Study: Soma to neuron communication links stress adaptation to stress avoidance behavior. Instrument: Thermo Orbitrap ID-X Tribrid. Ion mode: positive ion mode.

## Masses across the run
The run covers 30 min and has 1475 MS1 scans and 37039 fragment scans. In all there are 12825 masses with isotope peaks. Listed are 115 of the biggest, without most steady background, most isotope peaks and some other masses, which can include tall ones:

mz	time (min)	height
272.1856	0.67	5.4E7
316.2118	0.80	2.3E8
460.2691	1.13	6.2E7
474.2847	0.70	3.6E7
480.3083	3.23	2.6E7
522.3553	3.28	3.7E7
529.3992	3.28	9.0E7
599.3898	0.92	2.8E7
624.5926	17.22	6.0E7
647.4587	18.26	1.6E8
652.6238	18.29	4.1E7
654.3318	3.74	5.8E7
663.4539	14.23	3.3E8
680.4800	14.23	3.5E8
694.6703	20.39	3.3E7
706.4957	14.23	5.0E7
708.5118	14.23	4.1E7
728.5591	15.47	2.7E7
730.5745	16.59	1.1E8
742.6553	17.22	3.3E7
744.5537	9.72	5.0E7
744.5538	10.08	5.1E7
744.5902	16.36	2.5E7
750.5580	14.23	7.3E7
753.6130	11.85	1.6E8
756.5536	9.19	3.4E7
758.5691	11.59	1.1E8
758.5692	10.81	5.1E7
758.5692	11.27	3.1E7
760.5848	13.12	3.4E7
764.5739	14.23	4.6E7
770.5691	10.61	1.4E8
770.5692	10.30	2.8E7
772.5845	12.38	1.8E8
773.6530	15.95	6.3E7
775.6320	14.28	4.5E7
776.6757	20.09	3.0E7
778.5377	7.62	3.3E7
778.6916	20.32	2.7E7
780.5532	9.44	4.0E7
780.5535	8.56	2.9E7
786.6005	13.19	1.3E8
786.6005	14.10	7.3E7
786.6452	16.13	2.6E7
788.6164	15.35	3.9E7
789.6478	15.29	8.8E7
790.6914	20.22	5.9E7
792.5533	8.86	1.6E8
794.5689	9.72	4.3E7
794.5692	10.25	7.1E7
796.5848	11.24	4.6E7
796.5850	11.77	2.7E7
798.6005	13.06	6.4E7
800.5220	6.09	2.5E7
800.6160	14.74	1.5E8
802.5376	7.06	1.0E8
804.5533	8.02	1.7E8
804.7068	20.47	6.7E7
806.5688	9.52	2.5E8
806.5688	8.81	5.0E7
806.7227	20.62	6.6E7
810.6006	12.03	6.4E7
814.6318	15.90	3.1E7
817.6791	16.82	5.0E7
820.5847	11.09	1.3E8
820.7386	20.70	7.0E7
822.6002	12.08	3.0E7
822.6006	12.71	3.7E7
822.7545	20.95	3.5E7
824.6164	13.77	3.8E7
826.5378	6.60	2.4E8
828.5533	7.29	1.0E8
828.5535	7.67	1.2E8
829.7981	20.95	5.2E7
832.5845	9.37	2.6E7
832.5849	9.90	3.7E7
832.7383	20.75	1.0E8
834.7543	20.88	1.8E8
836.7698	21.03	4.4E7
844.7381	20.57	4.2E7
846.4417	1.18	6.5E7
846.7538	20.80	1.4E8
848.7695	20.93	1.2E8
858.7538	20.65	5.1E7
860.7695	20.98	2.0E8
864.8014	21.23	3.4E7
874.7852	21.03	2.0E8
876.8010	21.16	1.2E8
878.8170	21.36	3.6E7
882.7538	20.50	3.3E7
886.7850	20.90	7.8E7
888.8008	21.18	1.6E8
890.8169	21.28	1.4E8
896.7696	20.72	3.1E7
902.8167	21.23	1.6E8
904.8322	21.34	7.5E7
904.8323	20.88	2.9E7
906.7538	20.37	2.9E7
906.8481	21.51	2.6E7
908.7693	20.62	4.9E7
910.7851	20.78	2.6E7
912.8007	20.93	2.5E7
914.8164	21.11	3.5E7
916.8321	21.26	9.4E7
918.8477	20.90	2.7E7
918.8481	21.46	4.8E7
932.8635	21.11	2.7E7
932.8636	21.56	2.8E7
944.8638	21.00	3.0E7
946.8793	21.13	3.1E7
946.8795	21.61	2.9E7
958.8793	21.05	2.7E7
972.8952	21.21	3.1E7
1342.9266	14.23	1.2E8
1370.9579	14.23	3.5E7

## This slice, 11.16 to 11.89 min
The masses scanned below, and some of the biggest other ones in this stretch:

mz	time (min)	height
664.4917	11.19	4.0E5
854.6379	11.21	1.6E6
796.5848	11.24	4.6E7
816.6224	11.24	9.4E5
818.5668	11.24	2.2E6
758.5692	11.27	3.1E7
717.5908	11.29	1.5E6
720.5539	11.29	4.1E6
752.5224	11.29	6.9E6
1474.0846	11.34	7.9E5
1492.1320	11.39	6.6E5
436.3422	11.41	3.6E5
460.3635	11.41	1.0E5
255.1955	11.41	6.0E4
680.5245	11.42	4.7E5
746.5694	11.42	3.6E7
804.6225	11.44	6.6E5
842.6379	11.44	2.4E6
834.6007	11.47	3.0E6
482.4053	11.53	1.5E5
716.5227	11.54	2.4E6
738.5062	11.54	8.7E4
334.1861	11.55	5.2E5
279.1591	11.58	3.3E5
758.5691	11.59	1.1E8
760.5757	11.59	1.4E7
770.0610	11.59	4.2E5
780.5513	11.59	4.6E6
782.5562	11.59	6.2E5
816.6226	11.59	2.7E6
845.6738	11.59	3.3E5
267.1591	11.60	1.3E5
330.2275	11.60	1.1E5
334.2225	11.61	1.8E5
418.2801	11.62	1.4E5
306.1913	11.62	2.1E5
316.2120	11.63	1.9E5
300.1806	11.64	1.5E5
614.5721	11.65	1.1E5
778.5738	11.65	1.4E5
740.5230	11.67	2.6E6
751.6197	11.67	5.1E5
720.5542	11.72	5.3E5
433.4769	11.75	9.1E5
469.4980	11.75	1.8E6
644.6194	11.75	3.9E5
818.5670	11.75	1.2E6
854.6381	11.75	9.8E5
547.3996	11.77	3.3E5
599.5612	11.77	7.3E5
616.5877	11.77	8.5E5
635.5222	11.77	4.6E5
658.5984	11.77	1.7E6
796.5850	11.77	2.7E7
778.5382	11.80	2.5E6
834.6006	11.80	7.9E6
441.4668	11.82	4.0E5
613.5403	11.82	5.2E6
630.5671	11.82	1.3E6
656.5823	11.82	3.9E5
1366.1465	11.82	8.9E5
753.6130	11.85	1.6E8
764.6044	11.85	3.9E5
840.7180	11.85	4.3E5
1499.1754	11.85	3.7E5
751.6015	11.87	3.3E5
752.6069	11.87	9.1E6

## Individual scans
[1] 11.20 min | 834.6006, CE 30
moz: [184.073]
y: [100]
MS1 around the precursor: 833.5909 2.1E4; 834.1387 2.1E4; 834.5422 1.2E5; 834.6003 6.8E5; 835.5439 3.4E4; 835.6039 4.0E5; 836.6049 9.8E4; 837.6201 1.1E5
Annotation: Lipid: PC 40:6 (C48H84NO8P, [M+H]+). Sum composition; the individual chains are not resolved.
Peak formulas, by exact mass: 184.073: C5H15NO4P+

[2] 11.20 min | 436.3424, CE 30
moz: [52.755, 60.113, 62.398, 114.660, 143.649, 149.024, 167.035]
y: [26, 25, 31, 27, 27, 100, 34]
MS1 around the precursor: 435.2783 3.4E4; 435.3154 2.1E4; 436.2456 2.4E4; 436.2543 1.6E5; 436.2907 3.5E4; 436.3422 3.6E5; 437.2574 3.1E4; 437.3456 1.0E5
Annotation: C26H46NO4+; most likely C26H42O4 as [M+NH4]+. No structure assigned. Much of the strong signal is not assigned to this ion.

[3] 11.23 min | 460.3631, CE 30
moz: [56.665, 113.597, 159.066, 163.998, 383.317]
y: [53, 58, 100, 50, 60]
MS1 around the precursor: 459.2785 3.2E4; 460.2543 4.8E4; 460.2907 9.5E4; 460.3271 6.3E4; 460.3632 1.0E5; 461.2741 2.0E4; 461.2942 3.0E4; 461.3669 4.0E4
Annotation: Tentative composition C25H50NO6+. The spectrum may be mixed.

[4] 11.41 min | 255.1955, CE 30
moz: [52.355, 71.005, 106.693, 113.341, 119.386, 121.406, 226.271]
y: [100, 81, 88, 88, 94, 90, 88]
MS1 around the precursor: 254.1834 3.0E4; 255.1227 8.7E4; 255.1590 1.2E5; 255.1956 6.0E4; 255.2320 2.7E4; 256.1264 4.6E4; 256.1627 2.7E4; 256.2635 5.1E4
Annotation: Ion formula C15H27O3+; adduct and structure open. This scan alone may not settle the call. Much of the strong signal is not assigned to this ion. The spectrum may be mixed.

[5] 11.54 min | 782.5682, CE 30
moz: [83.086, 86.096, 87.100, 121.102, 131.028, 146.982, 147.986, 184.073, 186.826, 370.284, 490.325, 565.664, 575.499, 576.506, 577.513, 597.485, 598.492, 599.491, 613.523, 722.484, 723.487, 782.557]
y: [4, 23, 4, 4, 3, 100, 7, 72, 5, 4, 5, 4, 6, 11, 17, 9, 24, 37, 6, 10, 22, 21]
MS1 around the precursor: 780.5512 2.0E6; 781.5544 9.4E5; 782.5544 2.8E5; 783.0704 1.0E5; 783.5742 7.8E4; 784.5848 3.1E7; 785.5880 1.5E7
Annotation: Lipid PC 34:1 (C42H82NO8P, [M+Na]+); chains and positions are not fixed. Confidence 0.92.
Peak formulas, by exact mass: 782.557: C42H82NNaO8P+ (precursor); 598.492: C33H70NNaO4P+ loss of C9H12O4; 575.499: C35H68NaO4+; 490.325: C23H50NNaO6P+; 146.982: C2H5NaO4P+; 86.096: C5H12N+; 83.086: C6H11+

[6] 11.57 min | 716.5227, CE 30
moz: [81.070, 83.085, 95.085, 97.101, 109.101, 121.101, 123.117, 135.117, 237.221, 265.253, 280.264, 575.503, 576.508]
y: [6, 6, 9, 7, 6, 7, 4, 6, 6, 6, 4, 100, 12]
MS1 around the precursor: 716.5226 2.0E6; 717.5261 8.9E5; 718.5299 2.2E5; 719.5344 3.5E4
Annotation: [M+H]+ of PE 34:2, C39H74NO8P (rule-based lipid annotation).
Peak formulas, by exact mass: 575.503: C37H67O4+ loss of C2H8NO4P; 265.253: C18H33O+; 237.221: C16H29O+; 135.117: C10H15+; 121.101: C9H13+; 109.101: C8H13+; 97.101: C7H13+; 95.085: C7H11+; 83.085: C6H11+; 81.070: C6H9+

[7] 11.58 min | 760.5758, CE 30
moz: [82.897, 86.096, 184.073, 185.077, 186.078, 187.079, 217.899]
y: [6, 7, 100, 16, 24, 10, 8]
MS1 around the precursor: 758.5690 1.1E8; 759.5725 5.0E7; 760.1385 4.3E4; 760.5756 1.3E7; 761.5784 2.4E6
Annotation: Elutes with scan 5, and together they fit one molecule, C42H82NO8P, as [M+Na]+ there and [M+H]+ here. Without that clue: Likely the lipid PC 34:2 (C42H80NO8P, [M+H]+). The selected precursor is its M+2 isotope peak. Confidence 0.83.

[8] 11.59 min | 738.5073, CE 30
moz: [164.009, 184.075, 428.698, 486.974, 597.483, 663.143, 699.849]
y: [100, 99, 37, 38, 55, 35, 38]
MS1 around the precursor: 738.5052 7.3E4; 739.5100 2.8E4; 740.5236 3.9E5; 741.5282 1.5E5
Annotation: Appears at about the same time as scan 6, and together they fit one molecule, C39H74NO8P, as [M+H]+ there and [M+Na]+ here. Without that clue: Tentative composition C41H73NO8P+.

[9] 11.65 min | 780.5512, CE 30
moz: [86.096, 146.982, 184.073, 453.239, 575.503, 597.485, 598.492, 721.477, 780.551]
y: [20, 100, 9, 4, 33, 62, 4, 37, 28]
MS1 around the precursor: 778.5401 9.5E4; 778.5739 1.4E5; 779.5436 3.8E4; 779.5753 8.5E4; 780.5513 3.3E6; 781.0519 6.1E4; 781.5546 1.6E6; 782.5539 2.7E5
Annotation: Ion formula C42H80NNaO8P+; adduct and structure open. Confidence 0.99.
Peak formulas, by exact mass: 780.551: C42H80NNaO8P+ (precursor); 721.477: C39H71NaO8P+ loss of C3H9N; 575.503: C37H67O4+; 146.982: C2H5NaO4P+; 86.096: C5H12N+

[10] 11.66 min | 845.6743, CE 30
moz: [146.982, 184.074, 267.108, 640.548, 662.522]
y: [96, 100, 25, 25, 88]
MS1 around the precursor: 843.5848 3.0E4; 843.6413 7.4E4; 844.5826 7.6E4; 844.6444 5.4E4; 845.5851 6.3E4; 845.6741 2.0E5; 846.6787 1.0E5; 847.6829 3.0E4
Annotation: Tentative composition C47H94N2O8P+. This scan alone may not settle the call.

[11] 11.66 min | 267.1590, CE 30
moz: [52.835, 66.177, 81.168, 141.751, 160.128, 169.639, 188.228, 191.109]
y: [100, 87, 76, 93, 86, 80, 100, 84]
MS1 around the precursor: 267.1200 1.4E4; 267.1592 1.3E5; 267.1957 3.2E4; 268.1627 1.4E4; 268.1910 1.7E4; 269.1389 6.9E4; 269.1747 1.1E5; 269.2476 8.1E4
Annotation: Tentative composition C15H23O4+. This scan alone may not settle the call. Much of the strong signal is not assigned to this ion.

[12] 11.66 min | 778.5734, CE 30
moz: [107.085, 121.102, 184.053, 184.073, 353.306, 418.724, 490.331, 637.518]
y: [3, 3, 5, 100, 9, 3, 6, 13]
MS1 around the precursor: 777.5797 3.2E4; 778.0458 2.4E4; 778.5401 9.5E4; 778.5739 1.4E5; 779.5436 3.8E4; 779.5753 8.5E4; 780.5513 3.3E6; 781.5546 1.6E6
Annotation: Tentative composition C45H81NO7P+. This scan alone may not settle the call. Confidence 0.79.
Peak formulas, by exact mass: 637.518: C42H69O4+; 184.073: C5H15NO4P+

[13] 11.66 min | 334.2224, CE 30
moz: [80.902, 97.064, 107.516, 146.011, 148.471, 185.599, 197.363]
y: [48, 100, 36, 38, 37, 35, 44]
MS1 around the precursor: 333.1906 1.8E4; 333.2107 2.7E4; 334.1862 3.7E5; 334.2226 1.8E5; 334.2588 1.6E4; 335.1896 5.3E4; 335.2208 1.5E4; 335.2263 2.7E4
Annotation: Tentative composition C16H32NO6+. This scan alone may not settle the call. Much of the strong signal is not assigned to this ion. The spectrum may be mixed.

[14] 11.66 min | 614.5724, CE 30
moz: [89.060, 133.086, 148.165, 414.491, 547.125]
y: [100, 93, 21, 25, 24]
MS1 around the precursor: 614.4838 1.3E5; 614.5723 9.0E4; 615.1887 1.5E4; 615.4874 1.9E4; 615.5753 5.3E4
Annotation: Tentative composition C37H76NO5+. This scan alone may not settle the call. Confidence 0.77. The spectrum may be mixed.

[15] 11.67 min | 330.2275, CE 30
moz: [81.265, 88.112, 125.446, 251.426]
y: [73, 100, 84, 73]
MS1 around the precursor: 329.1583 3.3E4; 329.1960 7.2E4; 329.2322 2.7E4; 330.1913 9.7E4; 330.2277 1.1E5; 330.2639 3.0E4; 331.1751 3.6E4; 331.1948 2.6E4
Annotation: Tentative composition C17H32NO5+. This scan alone may not settle the call. Much of the strong signal is not assigned to this ion. The spectrum may be mixed.

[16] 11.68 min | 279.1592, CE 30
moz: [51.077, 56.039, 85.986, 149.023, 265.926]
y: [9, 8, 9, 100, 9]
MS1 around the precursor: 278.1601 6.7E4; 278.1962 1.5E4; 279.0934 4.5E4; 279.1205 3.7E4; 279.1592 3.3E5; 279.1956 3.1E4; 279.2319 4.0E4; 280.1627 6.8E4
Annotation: Tentative composition C16H23O4+. Confidence 0.89.
Ranked candidates for C16H22O4 [M+H]+: 0.26 Dibutyl phthalate, CCCCOC(=O)c1ccccc1C(=O)OCCCC; 0.04 Octyl hydrogen phthalate, CCCCCCCCOC(=O)c1ccccc1C(=O)O; 0.04 Diisobutyl phthalate, CC(C)COC(=O)c1ccccc1C(=O)OCC(C)C; 0.66 something else
Peak formulas, by exact mass: 149.023: C8H5O3+ loss of C8H18O

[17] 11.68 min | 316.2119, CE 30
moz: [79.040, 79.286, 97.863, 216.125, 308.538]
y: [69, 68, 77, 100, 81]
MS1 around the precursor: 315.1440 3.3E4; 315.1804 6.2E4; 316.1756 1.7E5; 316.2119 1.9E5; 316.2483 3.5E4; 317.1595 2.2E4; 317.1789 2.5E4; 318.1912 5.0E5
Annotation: Tentative composition C16H30NO5+. This scan alone may not settle the call. Much of the strong signal is not assigned to this ion. The spectrum may be mixed.

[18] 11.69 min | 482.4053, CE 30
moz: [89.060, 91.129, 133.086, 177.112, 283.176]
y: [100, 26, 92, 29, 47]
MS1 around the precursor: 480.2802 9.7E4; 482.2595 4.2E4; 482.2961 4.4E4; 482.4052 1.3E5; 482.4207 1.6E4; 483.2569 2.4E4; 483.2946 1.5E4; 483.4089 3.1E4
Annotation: [M+NH4]+ of C25H52O7; a weak lead is CCCCCCCCCCCCCOCCOCCOCCOCCOCCOCCO or something close to it. Confidence 0.52.
Ranked candidates for C25H52O7 [M+NH4]+: 0.45 CCCCCCCCCCCCCOCCOCCOCCOCCOCCOCCO; 0.55 something else
Peak formulas, by exact mass: 283.176: C12H27O7+ loss of C13H29N

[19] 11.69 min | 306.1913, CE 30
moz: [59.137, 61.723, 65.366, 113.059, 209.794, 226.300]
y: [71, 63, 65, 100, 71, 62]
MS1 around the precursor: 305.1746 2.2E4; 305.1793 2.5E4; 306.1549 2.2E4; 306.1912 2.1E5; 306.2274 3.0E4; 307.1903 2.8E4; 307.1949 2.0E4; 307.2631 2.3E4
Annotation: Tentative composition C14H28NO6+. This scan alone may not settle the call. Much of the strong signal is not assigned to this ion.

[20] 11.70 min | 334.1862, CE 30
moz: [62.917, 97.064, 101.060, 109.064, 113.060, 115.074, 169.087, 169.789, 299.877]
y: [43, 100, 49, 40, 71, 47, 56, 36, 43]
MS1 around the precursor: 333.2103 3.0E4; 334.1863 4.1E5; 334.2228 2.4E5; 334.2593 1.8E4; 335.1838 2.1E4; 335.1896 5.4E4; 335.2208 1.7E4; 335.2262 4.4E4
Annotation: C15H28NO7+; most likely C15H24O7 as [M+NH4]+. No structure assigned. Confidence 0.75.
Peak formulas, by exact mass: 115.074: C6H11O2+; 113.060: C6H9O2+; 109.064: C7H9O+; 101.060: C5H9O2+; 97.064: C6H9O+

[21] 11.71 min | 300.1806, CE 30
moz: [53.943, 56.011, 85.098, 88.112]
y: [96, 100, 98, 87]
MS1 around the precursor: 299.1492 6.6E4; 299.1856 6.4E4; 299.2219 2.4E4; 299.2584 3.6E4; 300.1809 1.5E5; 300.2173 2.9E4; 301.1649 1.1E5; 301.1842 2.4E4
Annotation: Tentative composition C15H26NO5+. This scan alone may not settle the call. Much of the strong signal is not assigned to this ion.

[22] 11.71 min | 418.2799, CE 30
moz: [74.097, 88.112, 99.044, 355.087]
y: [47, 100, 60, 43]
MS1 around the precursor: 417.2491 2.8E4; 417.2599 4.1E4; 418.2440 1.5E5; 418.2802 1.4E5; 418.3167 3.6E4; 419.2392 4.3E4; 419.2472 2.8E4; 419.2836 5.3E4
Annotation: Tentative composition C21H40NO7+. Confidence 0.54. The spectrum may be mixed.
Peak formulas, by exact mass: 99.044: C5H7O2+; 88.112: C5H14N+; 74.097: C4H12N+

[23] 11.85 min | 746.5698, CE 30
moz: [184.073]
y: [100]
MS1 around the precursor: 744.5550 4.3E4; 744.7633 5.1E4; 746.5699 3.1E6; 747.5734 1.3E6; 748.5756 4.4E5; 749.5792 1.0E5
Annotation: C41H81NO8P+; most likely C41H80NO8P as [M+H]+. No structure assigned. Confidence 0.89. Likely class: Glycerophospholipids.
Peak formulas, by exact mass: 184.073: C5H15NO4P+

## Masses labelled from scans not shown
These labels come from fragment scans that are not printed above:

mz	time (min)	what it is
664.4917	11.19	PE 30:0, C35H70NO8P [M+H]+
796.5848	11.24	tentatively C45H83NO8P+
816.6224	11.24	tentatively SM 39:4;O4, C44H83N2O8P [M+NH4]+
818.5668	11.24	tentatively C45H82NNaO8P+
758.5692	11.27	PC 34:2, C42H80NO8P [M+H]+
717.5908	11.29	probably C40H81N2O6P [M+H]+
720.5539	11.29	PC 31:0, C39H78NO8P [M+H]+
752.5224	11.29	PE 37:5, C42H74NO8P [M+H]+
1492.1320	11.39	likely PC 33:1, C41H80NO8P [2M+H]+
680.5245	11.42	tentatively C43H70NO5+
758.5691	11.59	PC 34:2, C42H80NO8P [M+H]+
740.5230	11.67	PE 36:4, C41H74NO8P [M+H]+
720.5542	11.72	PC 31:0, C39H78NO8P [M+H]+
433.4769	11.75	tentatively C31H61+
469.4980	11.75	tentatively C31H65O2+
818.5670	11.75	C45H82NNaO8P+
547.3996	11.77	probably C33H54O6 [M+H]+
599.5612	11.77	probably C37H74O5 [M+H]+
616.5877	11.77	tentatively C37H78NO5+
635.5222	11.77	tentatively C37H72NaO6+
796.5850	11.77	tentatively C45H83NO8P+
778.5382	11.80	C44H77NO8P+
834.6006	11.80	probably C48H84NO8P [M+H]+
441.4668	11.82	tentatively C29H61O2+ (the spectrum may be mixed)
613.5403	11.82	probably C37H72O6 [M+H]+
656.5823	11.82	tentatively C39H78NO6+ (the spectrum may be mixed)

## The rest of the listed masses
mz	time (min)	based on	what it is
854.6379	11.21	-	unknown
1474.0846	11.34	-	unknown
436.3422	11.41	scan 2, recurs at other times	probably C26H42O4 [M+NH4]+ (the spectrum may be mixed) (perhaps background, or a peak's tail)
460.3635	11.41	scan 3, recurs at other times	tentatively C25H50NO6+ (the spectrum may be mixed) (perhaps background, or a peak's tail)
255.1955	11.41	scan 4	probably C15H27O3+ (the spectrum may be mixed)
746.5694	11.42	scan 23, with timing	probably [M+H]+ of the molecule that gives 1492.1320 (likely PC 33:1)
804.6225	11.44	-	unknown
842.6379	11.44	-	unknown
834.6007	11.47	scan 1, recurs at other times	PC 40:6, C48H84NO8P [M+H]+ (perhaps background, or a peak's tail)
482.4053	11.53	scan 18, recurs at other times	tentatively CCCCCCCCCCCCCOCCOCCOCCOCCOCCOCCO or an isomer, C25H52O7 [M+NH4]+, usually a lab contaminant (perhaps background, or a peak's tail)
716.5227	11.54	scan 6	PE 34:2, C39H74NO8P [M+H]+
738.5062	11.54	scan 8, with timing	tentatively C41H73NO8P+, though it may just be [M+Na]+ of the molecule that gives 716.5227 (PE 34:2)
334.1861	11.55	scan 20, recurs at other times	probably C15H24O7 [M+NH4]+ (perhaps background, or a peak's tail)
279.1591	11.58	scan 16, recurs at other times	tentatively C16H23O4+ (perhaps background, or a peak's tail)
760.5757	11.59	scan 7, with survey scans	probably an isotope peak of 758.5691
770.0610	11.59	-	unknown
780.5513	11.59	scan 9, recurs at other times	C42H80NNaO8P+ (perhaps background, or a peak's tail)
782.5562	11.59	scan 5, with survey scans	probably an isotope peak of 780.5513, and not the ion that its scan alone suggests
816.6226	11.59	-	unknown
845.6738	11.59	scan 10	tentatively C47H94N2O8P+
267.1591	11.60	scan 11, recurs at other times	tentatively C15H23O4+ (the spectrum may be mixed) (perhaps background, or a peak's tail)
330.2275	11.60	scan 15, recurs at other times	tentatively C17H32NO5+ (the spectrum may be mixed) (perhaps background, or a peak's tail)
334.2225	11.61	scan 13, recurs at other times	tentatively C16H32NO6+ (the spectrum may be mixed) (perhaps background, or a peak's tail)
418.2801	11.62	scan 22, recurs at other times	tentatively C21H40NO7+ (the spectrum may be mixed) (perhaps background, or a peak's tail)
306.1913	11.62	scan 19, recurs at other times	tentatively C14H28NO6+ (the spectrum may be mixed) (perhaps background, or a peak's tail)
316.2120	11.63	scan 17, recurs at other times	tentatively C16H30NO5+ (the spectrum may be mixed) (perhaps background, or a peak's tail)
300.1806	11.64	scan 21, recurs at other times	tentatively C15H26NO5+ (the spectrum may be mixed) (perhaps background, or a peak's tail)
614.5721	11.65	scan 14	tentatively C37H76NO5+ (the spectrum may be mixed)
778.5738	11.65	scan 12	tentatively C45H81NO7P+
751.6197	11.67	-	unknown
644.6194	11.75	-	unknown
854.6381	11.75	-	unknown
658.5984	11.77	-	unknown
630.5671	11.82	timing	probably [M+NH4]+ of the molecule that gives 613.5403 (C37H72O6)
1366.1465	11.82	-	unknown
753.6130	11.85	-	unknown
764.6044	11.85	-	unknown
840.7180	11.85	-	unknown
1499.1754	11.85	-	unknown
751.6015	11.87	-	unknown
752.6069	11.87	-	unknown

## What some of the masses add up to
- At 11.39 min, 2 masses probably come from one molecule, likely PC 33:1 (C41H80NO8P): 1492.1320 [2M+H]+ and 746.5694 [M+H]+.
- At 11.82 min, 2 masses probably come from one molecule, C37H72O6: 613.5403 [M+H]+ and 630.5671 [M+NH4]+.